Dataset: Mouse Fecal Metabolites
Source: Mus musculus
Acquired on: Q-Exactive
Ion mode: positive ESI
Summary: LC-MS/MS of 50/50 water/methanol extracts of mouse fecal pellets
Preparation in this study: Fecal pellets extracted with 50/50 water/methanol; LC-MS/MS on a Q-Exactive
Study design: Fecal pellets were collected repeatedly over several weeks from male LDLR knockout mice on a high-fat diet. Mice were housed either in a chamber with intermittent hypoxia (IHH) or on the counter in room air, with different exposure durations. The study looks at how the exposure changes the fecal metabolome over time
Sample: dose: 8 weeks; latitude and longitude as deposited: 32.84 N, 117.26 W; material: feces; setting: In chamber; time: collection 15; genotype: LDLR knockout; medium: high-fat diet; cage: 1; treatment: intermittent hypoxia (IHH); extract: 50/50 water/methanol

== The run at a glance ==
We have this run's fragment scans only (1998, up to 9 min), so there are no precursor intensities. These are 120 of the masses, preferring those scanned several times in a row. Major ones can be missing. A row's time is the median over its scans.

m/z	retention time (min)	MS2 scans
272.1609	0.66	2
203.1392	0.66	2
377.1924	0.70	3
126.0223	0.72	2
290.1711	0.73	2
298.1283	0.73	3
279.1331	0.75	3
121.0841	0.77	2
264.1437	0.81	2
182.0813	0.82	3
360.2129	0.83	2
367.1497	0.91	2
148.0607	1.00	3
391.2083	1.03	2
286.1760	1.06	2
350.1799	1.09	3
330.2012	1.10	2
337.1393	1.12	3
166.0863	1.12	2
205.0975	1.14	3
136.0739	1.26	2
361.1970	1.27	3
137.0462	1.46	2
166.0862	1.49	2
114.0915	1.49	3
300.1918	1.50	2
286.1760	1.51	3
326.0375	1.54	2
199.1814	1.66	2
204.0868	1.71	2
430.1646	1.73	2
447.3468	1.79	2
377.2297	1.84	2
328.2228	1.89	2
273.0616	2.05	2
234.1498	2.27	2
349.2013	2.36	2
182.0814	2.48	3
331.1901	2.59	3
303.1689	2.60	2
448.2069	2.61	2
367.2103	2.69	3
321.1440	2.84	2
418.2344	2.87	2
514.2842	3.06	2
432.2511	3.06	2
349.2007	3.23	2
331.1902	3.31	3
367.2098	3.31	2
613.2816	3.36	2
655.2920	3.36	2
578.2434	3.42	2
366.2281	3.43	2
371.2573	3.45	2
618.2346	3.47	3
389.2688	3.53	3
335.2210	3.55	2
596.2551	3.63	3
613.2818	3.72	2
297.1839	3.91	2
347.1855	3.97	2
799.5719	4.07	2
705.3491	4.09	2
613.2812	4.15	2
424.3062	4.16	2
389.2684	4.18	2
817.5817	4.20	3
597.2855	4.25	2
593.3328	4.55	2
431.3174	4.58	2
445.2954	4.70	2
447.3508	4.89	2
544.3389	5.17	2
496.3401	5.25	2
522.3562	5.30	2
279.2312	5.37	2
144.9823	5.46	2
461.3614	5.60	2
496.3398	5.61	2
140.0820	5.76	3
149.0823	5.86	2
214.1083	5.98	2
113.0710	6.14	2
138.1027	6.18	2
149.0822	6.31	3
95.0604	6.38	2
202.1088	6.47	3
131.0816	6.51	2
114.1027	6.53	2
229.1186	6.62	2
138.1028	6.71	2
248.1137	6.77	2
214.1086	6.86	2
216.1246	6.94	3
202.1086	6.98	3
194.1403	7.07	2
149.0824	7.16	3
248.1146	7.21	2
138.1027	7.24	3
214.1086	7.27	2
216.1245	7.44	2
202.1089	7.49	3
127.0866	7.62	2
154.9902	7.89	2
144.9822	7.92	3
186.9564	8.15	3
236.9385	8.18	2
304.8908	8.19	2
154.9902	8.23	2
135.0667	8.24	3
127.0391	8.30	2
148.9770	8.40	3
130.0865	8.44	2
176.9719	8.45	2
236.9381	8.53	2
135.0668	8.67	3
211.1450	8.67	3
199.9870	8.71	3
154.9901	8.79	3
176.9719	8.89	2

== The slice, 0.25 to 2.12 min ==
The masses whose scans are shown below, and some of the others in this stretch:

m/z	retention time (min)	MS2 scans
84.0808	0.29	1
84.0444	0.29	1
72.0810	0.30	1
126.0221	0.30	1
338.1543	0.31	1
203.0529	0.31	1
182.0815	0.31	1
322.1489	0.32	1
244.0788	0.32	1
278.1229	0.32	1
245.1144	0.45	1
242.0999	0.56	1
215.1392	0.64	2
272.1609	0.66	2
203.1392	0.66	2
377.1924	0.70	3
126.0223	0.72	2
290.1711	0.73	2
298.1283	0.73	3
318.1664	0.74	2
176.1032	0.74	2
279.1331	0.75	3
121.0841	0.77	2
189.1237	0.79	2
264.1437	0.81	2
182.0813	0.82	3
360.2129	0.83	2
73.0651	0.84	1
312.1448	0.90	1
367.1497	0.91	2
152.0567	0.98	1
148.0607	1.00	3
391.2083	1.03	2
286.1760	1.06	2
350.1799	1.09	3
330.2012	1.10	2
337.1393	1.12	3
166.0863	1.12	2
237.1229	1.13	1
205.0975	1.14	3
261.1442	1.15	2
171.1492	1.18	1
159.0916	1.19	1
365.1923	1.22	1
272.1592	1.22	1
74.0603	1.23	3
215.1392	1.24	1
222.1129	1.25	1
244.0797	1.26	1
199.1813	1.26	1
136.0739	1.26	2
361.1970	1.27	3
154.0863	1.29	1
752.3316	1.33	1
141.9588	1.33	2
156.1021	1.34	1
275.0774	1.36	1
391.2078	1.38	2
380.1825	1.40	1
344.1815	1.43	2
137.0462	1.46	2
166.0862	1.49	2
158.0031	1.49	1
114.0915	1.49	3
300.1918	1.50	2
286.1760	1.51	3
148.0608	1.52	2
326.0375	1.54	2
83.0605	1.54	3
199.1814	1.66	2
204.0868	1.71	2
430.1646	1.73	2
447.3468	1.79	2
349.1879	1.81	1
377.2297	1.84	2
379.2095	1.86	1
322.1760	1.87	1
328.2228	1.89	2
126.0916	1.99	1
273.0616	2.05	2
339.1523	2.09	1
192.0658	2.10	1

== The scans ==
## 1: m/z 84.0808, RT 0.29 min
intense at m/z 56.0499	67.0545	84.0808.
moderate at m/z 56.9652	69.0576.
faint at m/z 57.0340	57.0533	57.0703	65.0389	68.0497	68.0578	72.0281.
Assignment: C5H10N+; most likely C5H9N as [M+H]+. No structure assigned.
Fragment ions:
  56.0499 C3H6N+ loss of C2H4
  57.0703 C4H9+ loss of HCN
  67.0545 C5H7+ loss of NH3
  84.0808 C5H10N+ precursor

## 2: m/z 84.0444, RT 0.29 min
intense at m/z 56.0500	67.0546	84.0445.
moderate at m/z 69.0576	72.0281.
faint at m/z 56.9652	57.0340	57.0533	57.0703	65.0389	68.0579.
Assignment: Best ion formula, uncertain: C4H6NO+. This spectrum alone may not be enough to confirm it.
Fragment ions:
  56.0500 C3H6N+ loss of CO
  57.0340 C3H5O+ loss of HCN
  84.0445 C4H6NO+ precursor

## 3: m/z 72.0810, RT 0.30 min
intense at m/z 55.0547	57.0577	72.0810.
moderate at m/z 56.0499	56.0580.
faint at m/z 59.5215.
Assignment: The ion is C4H10N+. May be an in-source fragment.
Fragment ions:
  55.0547 C4H7+ loss of NH3
  56.0499 C3H6N+ loss of CH4
  72.0810 C4H10N+ precursor

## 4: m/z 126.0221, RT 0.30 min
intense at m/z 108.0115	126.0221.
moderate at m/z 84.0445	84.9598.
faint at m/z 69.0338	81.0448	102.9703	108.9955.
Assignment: Tentatively Taurine, NCCS(=O)(=O)O (C2H7NO3S, [M+H]+).
Structure candidates for C2H7NO3S [M+H]+, most likely first:
  Taurine, NCCS(=O)(=O)O: 66%
  other: 34%
Fragment ions:
  108.0115 C2H6NO2S+ loss of H2O
  126.0221 C2H8NO3S+ precursor

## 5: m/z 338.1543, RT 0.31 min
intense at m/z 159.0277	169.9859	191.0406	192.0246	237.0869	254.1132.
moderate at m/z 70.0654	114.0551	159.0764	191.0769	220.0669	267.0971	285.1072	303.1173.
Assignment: C12H24N3O8+; most likely C12H23N3O8 as [M+H]+. No structure assigned.
Structure candidates for C12H23N3O8 [M+H]+, most likely first:
  NC(=O)NCCCC(NCC(=O)C(O)C(O)C(O)CO)C(=O)O (in silico): 10%
  other: 90%
Fragment ions:
  70.0654 C4H8N+
  114.0551 C5H8NO2+
  159.0277 C4H5N3O4+•
  159.0764 C6H11N2O3+ loss of C6H13NO5
  192.0246 C4H6N3O6+ loss of C8H18O2
  237.0869 C11H13N2O4+
  254.1132 C11H16N3O4+
  267.0971 C12H15N2O5+
  285.1072 C12H17N2O6+ loss of 2 H2O + NH3
  303.1173 C12H19N2O7+ loss of H2O + NH3

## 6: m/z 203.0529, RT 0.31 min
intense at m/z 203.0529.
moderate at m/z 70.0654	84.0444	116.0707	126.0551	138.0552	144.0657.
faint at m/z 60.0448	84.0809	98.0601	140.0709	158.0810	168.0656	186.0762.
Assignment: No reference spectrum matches. No confident formula. Low-mass fragments fit 84.0444 C4H6NO+, 60.0448 C2H6NO+. Commonly read as 84.0444 (glutamate or glutamine fragment), though other structures fit.

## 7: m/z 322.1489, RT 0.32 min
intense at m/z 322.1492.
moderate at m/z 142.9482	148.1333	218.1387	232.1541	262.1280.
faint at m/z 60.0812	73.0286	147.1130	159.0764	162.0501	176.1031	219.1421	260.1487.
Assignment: Best ion formula, uncertain: C13H24NO8+.
Fragment ions:
  60.0812 C3H10N+
  73.0286 C3H5O2+
  148.1333 C7H18NO2+ loss of C6H6O6
  218.1387 C10H20NO4+ loss of C3H4O4
  232.1541 C11H22NO4+ loss of C2H2O4
  260.1487 C12H22NO5+ loss of CH2O3
  262.1280 C11H20NO6+ loss of C2H4O2
  322.1492 C13H24NO8+ precursor

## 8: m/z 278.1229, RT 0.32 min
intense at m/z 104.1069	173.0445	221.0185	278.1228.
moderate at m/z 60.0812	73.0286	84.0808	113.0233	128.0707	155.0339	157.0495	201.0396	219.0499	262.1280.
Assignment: Best ion formula, uncertain: C11H20NO7+.
Fragment ions:
  60.0812 C3H10N+
  73.0286 C3H5O2+
  84.0808 C5H10N+ loss of C6H10O7
  104.1069 C5H14NO+ loss of C6H6O6
  113.0233 C5H5O3+ loss of C6H15NO4
  128.0707 C6H10NO2+ loss of C5H10O5
  157.0495 C7H9O4+ loss of C4H11NO3
  173.0445 C7H9O5+ loss of C4H11NO2
  201.0396 C8H9O6+
  219.0499 C8H11O7+ loss of C3H9N
  278.1228 C11H20NO7+ precursor

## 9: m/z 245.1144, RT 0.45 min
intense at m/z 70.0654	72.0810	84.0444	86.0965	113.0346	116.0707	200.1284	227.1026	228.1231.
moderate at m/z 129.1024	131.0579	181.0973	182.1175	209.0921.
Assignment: Tentatively Glu-Pro, NC(CCC(=O)O)C(=O)N1CCCC1C(=O)O or a related isomer (C10H16N2O5, [M+H]+). Class: Carboxylic acids and derivatives.
Fragment ions:
  70.0654 C4H8N+ loss of C6H9NO5
  72.0810 C4H10N+ loss of C6H7NO5
  84.0444 C4H6NO+ loss of C6H11NO4
  86.0965 C5H12N+ loss of C5H5NO5
  113.0346 C4H5N2O2+ loss of C6H12O3
  116.0707 C5H10NO2+ loss of C5H7NO3
  129.1024 C6H13N2O+ loss of C4H4O4
  181.0973 C9H13N2O2+ loss of CH2O2 + H2O
  209.0921 C10H13N2O3+ loss of 2 H2O
  227.1026 C10H15N2O4+ loss of H2O

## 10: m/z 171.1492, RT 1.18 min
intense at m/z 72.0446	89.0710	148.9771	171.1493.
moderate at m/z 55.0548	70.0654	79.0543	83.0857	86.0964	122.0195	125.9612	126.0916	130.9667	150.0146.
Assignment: Tentatively 3-Cyclohexyl-1,1-dimethylurea, CN(C)C(=O)NC1CCCCC1 (C9H18N2O, [M+H]+).
Structure candidates for C9H18N2O [M+H]+, most likely first:
  3-Cyclohexyl-1,1-dimethylurea, CN(C)C(=O)NC1CCCCC1: 59%
  other: 41%
Fragment ions:
  55.0548 C4H7+ loss of C5H12N2O
  70.0654 C4H8N+ loss of C5H11NO
  72.0446 C3H6NO+ loss of C6H13N
  79.0543 C6H7+
  83.0857 C6H11+ loss of C3H8N2O
  86.0964 C5H12N+ loss of C4H7NO
  89.0710 C3H9N2O+ loss of C6H10
  126.0916 C7H12NO+ loss of C2H7N
  171.1493 C9H19N2O+ precursor

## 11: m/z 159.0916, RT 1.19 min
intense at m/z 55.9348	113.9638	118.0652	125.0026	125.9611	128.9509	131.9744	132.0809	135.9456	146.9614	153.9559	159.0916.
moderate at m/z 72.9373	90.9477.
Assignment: The ion is C10H11N2+. Much of the strong signal is not assigned to this ion.

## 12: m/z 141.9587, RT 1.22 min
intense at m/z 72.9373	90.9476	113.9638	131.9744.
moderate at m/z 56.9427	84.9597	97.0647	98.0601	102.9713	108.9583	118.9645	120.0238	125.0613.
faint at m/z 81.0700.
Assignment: Reads as inorganic or metal-containing ion.

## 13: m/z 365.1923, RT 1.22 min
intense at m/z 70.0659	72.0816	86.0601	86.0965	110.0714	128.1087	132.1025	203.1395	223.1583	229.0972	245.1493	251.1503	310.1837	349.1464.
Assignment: C15H29N2O8+; most likely C15H28N2O8 as [M+H]+. No structure assigned. A better scan would help confirm this.
Fragment ions:
  70.0659 C4H8N+
  72.0816 C4H10N+
  86.0601 C4H8NO+
  86.0965 C5H12N+
  132.1025 C6H14NO2+
  203.1395 C9H19N2O3+ loss of C6H10O5
  223.1583 C13H21NO2+•
  245.1493 C11H21N2O4+ loss of C4H8O4
  251.1503 C11H23O6+ loss of C4H6N2O2

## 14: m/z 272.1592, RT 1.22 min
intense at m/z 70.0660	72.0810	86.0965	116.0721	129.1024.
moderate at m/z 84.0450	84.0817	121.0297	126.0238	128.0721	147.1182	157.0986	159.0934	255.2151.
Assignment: C12H22N3O4+; most likely C12H21N3O4 as [M+H]+. No structure assigned. A better scan would help confirm this.
Structure candidates for C12H21N3O4 [M+H]+, most likely first:
  Val-Gly-Pro, CC(C)C(N)C(=O)NCC(=O)N1CCCC1C(=O)O: 8%
  Gly-Val-Pro, CC(C)C(NC(=O)CN)C(=O)N1CCCC1C(=O)O: 7%
  other: 85%
Fragment ions:
  70.0660 C4H8N+
  72.0810 C4H10N+
  84.0450 C4H6NO+ loss of C8H16N2O3
  84.0817 C5H10N+ loss of C7H12N2O4
  86.0965 C5H12N+ loss of C7H10N2O4
  129.1024 C6H13N2O+ loss of C6H9NO3

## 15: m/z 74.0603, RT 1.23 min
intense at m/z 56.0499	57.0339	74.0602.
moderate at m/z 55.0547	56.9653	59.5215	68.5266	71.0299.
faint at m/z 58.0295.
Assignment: C3H8NO+; most likely C3H7NO as [M+H]+. No structure assigned.
Structure candidates for C3H7NO [M+H]+, most likely first:
  Aminoacetone, CC(=O)CN: 27%
  Propanamide, CCC(N)=O: 4%
  3-Aminopropanal, NCCC=O: 3%
  other: 66%
Fragment ions:
  56.0499 C3H6N+ loss of H2O
  57.0339 C3H5O+ loss of NH3
  58.0295 C2H4NO+ loss of CH4
  74.0602 C3H8NO+ precursor

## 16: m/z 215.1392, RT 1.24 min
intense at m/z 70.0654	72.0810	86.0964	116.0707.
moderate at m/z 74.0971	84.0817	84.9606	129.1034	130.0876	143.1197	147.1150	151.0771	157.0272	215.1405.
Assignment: The ion is C10H19N2O3+. A better scan would help confirm this.
Fragment ions:
  70.0654 C4H8N+ loss of C6H11NO3
  72.0810 C4H10N+ loss of C6H9NO3
  74.0971 C4H12N+ loss of C6H7NO3
  84.0817 C5H10N+ loss of C5H9NO3
  86.0964 C5H12N+ loss of C5H7NO3
  116.0707 C5H10NO2+ loss of C5H9NO
  129.1034 C6H13N2O+ loss of C4H6O2
  215.1405 C10H19N2O3+ precursor

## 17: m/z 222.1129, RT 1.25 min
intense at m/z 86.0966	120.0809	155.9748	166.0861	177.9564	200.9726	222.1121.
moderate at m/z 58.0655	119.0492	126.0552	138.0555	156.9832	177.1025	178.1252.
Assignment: C12H16NO3+; most likely C12H15NO3 as [M+H]+. No structure assigned.
Structure candidates for C12H15NO3 [M+H]+, most likely first:
  3-phenyl-2-(propanoylamino)propanoic acid, CCC(=O)NC(Cc1ccccc1)C(=O)O: 16%
  other: 84%
Fragment ions:
  58.0655 C3H8N+ loss of C9H8O3
  86.0966 C5H12N+ loss of C7H4O3
  119.0492 C8H7O+ loss of C4H9NO2
  120.0809 C8H10N+ loss of C4H6O3
  126.0552 C6H8NO2+ loss of C6H8O
  138.0555 C7H8NO2+ loss of C5H8O
  166.0861 C9H12NO2+ loss of C3H4O
  222.1121 C12H16NO3+ precursor

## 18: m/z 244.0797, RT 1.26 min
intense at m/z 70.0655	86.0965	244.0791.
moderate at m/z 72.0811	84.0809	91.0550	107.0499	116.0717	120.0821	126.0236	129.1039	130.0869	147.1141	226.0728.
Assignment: Tentatively N-acetylglucosamine, CC(=O)NC1C(O)OC(CO)C(O)C1O or a related isomer (C8H15NO6, [M+Na]+). Another ion of the same compound would help confirm this.
Fragment ions:
  70.0655 C4H8N+ loss of C4H7NaO6
  72.0811 C4H10N+ loss of C4H5NaO6
  84.0809 C5H10N+ loss of C3H5NaO6
  86.0965 C5H12N+ loss of C3H3NaO6
  91.0550 C7H7+
  107.0499 C7H7O+
  116.0717 C5H10NO2+ loss of C3H5NaO4
  130.0869 C6H12NO2+ loss of C2H3NaO4
  244.0791 C8H15NNaO6+ precursor

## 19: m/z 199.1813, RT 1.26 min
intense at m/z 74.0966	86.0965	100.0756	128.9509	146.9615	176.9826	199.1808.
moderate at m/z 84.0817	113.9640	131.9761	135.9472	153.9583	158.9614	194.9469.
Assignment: C11H23N2O+; most likely C11H22N2O as [M+H]+. No structure assigned. Much of the strong signal is not assigned to this ion.

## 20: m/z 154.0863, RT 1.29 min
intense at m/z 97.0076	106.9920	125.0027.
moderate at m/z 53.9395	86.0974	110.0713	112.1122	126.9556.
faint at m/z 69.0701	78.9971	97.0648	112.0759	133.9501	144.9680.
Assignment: Best ion formula, uncertain: C8H12NO2+. Much of the strong signal is not assigned to this ion.

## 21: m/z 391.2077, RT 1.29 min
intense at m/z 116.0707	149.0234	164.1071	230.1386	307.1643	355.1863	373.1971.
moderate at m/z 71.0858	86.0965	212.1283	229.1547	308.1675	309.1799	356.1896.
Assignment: C17H31N2O8+; most likely C17H30N2O8 as [M+H]+. No structure assigned. A better scan would help confirm this.
Fragment ions:
  71.0858 C5H11+
  86.0965 C5H12N+
  116.0707 C5H10NO2+
  149.0234 C8H5O3+
  164.1071 C10H14NO+
  212.1283 C11H18NO3+ loss of C6H13NO5
  229.1547 C11H21N2O3+ loss of C6H10O5
  230.1386 C11H20NO4+ loss of C6H11NO4
  307.1643 C16H23N2O4+
  309.1799 C16H25N2O4+
  355.1863 C17H27N2O6+ loss of 2 H2O
  373.1971 C17H29N2O7+ loss of H2O

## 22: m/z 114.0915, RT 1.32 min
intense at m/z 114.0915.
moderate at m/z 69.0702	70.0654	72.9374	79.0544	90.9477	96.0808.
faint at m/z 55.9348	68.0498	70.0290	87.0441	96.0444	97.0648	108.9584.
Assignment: The ion is C6H12NO+.

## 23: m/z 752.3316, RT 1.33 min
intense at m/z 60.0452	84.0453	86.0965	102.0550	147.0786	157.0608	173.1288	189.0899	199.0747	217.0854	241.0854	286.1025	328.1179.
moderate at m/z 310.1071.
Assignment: Best ion formula, uncertain: C29H50N7O16+.
Fragment ions:
  60.0452 C2H6NO+
  84.0453 C4H6NO+
  86.0965 C5H12N+
  102.0550 C4H8NO2+
  147.0786 C8H9N3+•
  157.0608 C6H9N2O3+
  173.1288 C8H17N2O2+
  199.0747 C13H11O2+
  217.0854 C13H13O3+
  241.0854 C15H13O3+
  286.1025 C11H16N3O6+

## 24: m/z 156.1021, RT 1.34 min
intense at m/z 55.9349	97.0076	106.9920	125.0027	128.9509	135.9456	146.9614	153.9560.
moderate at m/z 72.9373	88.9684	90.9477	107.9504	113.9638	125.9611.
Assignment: Best ion formula, uncertain: C8H14NO2+. Much of the strong signal is not assigned to this ion.

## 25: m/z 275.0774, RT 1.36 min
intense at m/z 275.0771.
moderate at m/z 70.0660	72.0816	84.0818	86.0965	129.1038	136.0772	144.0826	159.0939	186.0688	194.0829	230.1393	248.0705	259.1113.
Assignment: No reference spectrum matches. No confident formula. Low-mass fragments fit 86.0965 C5H12N+, 84.0818 C5H10N+, 72.0816 C4H10N+, 70.0660 C4H8N+. Commonly read as 86.0965 (leucine or isoleucine immonium), 84.0818 (lysine or pipecolate immonium), 70.0660 (proline immonium), though other structures fit.

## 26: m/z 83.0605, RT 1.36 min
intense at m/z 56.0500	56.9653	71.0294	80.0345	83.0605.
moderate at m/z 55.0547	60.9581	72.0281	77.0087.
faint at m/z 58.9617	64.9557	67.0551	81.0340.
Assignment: Best ion formula, uncertain: C4H7N2+. This spectrum alone may not be enough to confirm it. Much of the strong signal is not assigned to this ion.

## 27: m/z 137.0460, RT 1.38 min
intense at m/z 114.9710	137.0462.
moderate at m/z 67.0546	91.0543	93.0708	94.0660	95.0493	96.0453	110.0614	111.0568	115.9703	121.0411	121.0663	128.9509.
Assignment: Best ion formula, uncertain: C5H5N4O+. A better scan would help confirm this.

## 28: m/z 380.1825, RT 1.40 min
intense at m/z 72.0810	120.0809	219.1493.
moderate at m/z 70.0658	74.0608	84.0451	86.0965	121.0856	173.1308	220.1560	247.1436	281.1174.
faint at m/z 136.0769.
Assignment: Tentatively Val-Phe-Asp, CC(C)C(N)C(=O)NC(Cc1ccccc1)C(=O)NC(CC(=O)O)C(=O)O or a related isomer (C18H25N3O6, [M+H]+). Class: Polypeptides.
Fragment ions:
  70.0658 C4H8N+
  72.0810 C4H10N+
  74.0608 C3H8NO+
  84.0451 C4H6NO+
  86.0965 C5H12N+
  120.0809 C8H10N+
  219.1493 C13H19N2O+ loss of C5H7NO5
  220.1560 C10H22NO4+ loss of C8H4N2O2
  247.1436 C14H19N2O2+ loss of C4H7NO4
  281.1174 C16H15N3O2+•

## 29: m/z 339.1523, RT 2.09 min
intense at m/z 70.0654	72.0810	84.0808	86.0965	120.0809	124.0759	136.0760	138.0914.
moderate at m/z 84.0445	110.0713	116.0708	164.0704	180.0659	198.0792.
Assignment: Best ion formula, uncertain: C16H23N2O6+.
Fragment ions:
  70.0654 C4H8N+
  72.0810 C4H10N+
  84.0445 C4H6NO+
  84.0808 C5H10N+
  86.0965 C5H12N+
  116.0708 C5H10NO2+
  120.0809 C8H10N+
  124.0759 C7H10NO+
  136.0760 C8H10NO+
  138.0914 C8H12NO+
  164.0704 C9H10NO2+ loss of C7H13NO4
  180.0659 C9H10NO3+ loss of C7H13NO3

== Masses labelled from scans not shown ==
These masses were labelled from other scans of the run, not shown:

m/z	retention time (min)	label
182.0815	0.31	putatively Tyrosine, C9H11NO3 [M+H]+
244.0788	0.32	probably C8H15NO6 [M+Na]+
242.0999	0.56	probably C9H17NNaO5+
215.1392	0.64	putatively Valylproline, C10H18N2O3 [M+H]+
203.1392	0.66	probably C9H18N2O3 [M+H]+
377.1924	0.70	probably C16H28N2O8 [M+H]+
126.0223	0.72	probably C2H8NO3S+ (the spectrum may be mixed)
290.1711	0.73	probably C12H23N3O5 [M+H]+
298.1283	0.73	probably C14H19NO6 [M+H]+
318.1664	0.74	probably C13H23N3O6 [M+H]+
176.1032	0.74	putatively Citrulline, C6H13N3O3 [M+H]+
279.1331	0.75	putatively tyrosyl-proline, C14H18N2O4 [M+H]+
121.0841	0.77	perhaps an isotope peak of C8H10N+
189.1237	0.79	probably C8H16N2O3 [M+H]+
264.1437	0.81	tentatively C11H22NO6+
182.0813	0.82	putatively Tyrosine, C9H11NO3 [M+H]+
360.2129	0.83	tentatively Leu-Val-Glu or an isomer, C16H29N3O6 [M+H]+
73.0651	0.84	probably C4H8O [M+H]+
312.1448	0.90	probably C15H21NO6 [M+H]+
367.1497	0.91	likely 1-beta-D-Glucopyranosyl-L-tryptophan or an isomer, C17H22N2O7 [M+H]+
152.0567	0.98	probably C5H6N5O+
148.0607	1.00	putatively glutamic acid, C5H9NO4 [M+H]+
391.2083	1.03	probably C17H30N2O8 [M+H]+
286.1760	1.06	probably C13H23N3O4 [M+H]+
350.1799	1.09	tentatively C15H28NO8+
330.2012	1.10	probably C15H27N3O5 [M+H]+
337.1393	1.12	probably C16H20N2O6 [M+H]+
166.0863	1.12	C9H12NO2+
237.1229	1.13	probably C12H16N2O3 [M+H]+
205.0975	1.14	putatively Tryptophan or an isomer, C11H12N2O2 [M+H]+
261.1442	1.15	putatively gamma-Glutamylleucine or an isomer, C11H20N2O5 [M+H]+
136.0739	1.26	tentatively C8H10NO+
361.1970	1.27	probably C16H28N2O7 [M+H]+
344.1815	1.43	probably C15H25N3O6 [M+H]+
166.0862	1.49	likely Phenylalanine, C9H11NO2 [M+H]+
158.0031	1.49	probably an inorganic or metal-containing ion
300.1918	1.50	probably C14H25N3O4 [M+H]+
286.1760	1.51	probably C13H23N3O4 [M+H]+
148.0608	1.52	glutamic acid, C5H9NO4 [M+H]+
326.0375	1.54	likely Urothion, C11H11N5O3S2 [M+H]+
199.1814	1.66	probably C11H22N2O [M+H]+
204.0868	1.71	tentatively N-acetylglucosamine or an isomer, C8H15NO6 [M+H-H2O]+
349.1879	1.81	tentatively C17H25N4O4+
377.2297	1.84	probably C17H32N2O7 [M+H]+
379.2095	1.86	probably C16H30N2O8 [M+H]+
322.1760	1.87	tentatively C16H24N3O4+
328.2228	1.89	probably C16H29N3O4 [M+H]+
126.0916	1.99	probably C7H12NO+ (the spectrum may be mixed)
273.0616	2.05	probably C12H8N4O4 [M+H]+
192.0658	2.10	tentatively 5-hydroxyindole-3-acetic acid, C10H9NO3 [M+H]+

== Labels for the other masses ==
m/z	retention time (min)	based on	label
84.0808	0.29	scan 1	probably C5H9N [M+H]+
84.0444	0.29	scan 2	tentatively C4H6NO+
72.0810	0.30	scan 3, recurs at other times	C4H10N+ (perhaps background, or a peak's tail)
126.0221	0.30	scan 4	tentatively Taurine, C2H7NO3S [M+H]+
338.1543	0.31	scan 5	probably C12H23N3O8 [M+H]+
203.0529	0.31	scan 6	unlabelled
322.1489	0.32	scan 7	tentatively C13H24NO8+
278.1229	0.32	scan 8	tentatively C11H20NO7+
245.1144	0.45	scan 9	tentatively Glu-Pro or an isomer, C10H16N2O5 [M+H]+
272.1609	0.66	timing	probably [M+H-H2O]+ of the molecule that gives 290.1711 (C12H23N3O5)
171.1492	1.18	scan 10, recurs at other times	tentatively 3-Cyclohexyl-1,1-dimethylurea, C9H18N2O [M+H]+ (perhaps background, or a peak's tail)
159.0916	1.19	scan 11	probably C10H11N2+ (the spectrum may be mixed)
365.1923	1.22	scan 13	probably C15H28N2O8 [M+H]+
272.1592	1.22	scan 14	probably C12H21N3O4 [M+H]+
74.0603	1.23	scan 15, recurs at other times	probably C3H7NO [M+H]+ (perhaps background, or a peak's tail)
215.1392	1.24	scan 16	probably C10H19N2O3+
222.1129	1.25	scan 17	probably C12H15NO3 [M+H]+
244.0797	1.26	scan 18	tentatively N-acetylglucosamine or an isomer, C8H15NO6 [M+Na]+
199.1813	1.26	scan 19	probably C11H22N2O [M+H]+ (the spectrum may be mixed)
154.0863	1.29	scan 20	tentatively C8H12NO2+ (the spectrum may be mixed)
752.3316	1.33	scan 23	tentatively C29H50N7O16+
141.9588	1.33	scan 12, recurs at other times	probably an inorganic or metal-containing ion (perhaps background, or a peak's tail)
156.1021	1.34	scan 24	tentatively C8H14NO2+ (the spectrum may be mixed)
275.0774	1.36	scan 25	unlabelled
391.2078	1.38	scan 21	probably C17H30N2O8 [M+H]+
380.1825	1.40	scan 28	tentatively Val-Phe-Asp or an isomer, C18H25N3O6 [M+H]+
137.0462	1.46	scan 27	tentatively C5H5N4O+
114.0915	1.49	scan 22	probably C6H12NO+
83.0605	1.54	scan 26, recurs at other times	tentatively C4H7N2+ (the spectrum may be mixed) (perhaps background, or a peak's tail)
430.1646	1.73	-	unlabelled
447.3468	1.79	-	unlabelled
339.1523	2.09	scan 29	tentatively C16H23N2O6+

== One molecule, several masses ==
- At 0.73 min, 2 masses probably come from one molecule, C12H23N3O5: 290.1711 [M+H]+ and 272.1609 [M+H-H2O]+.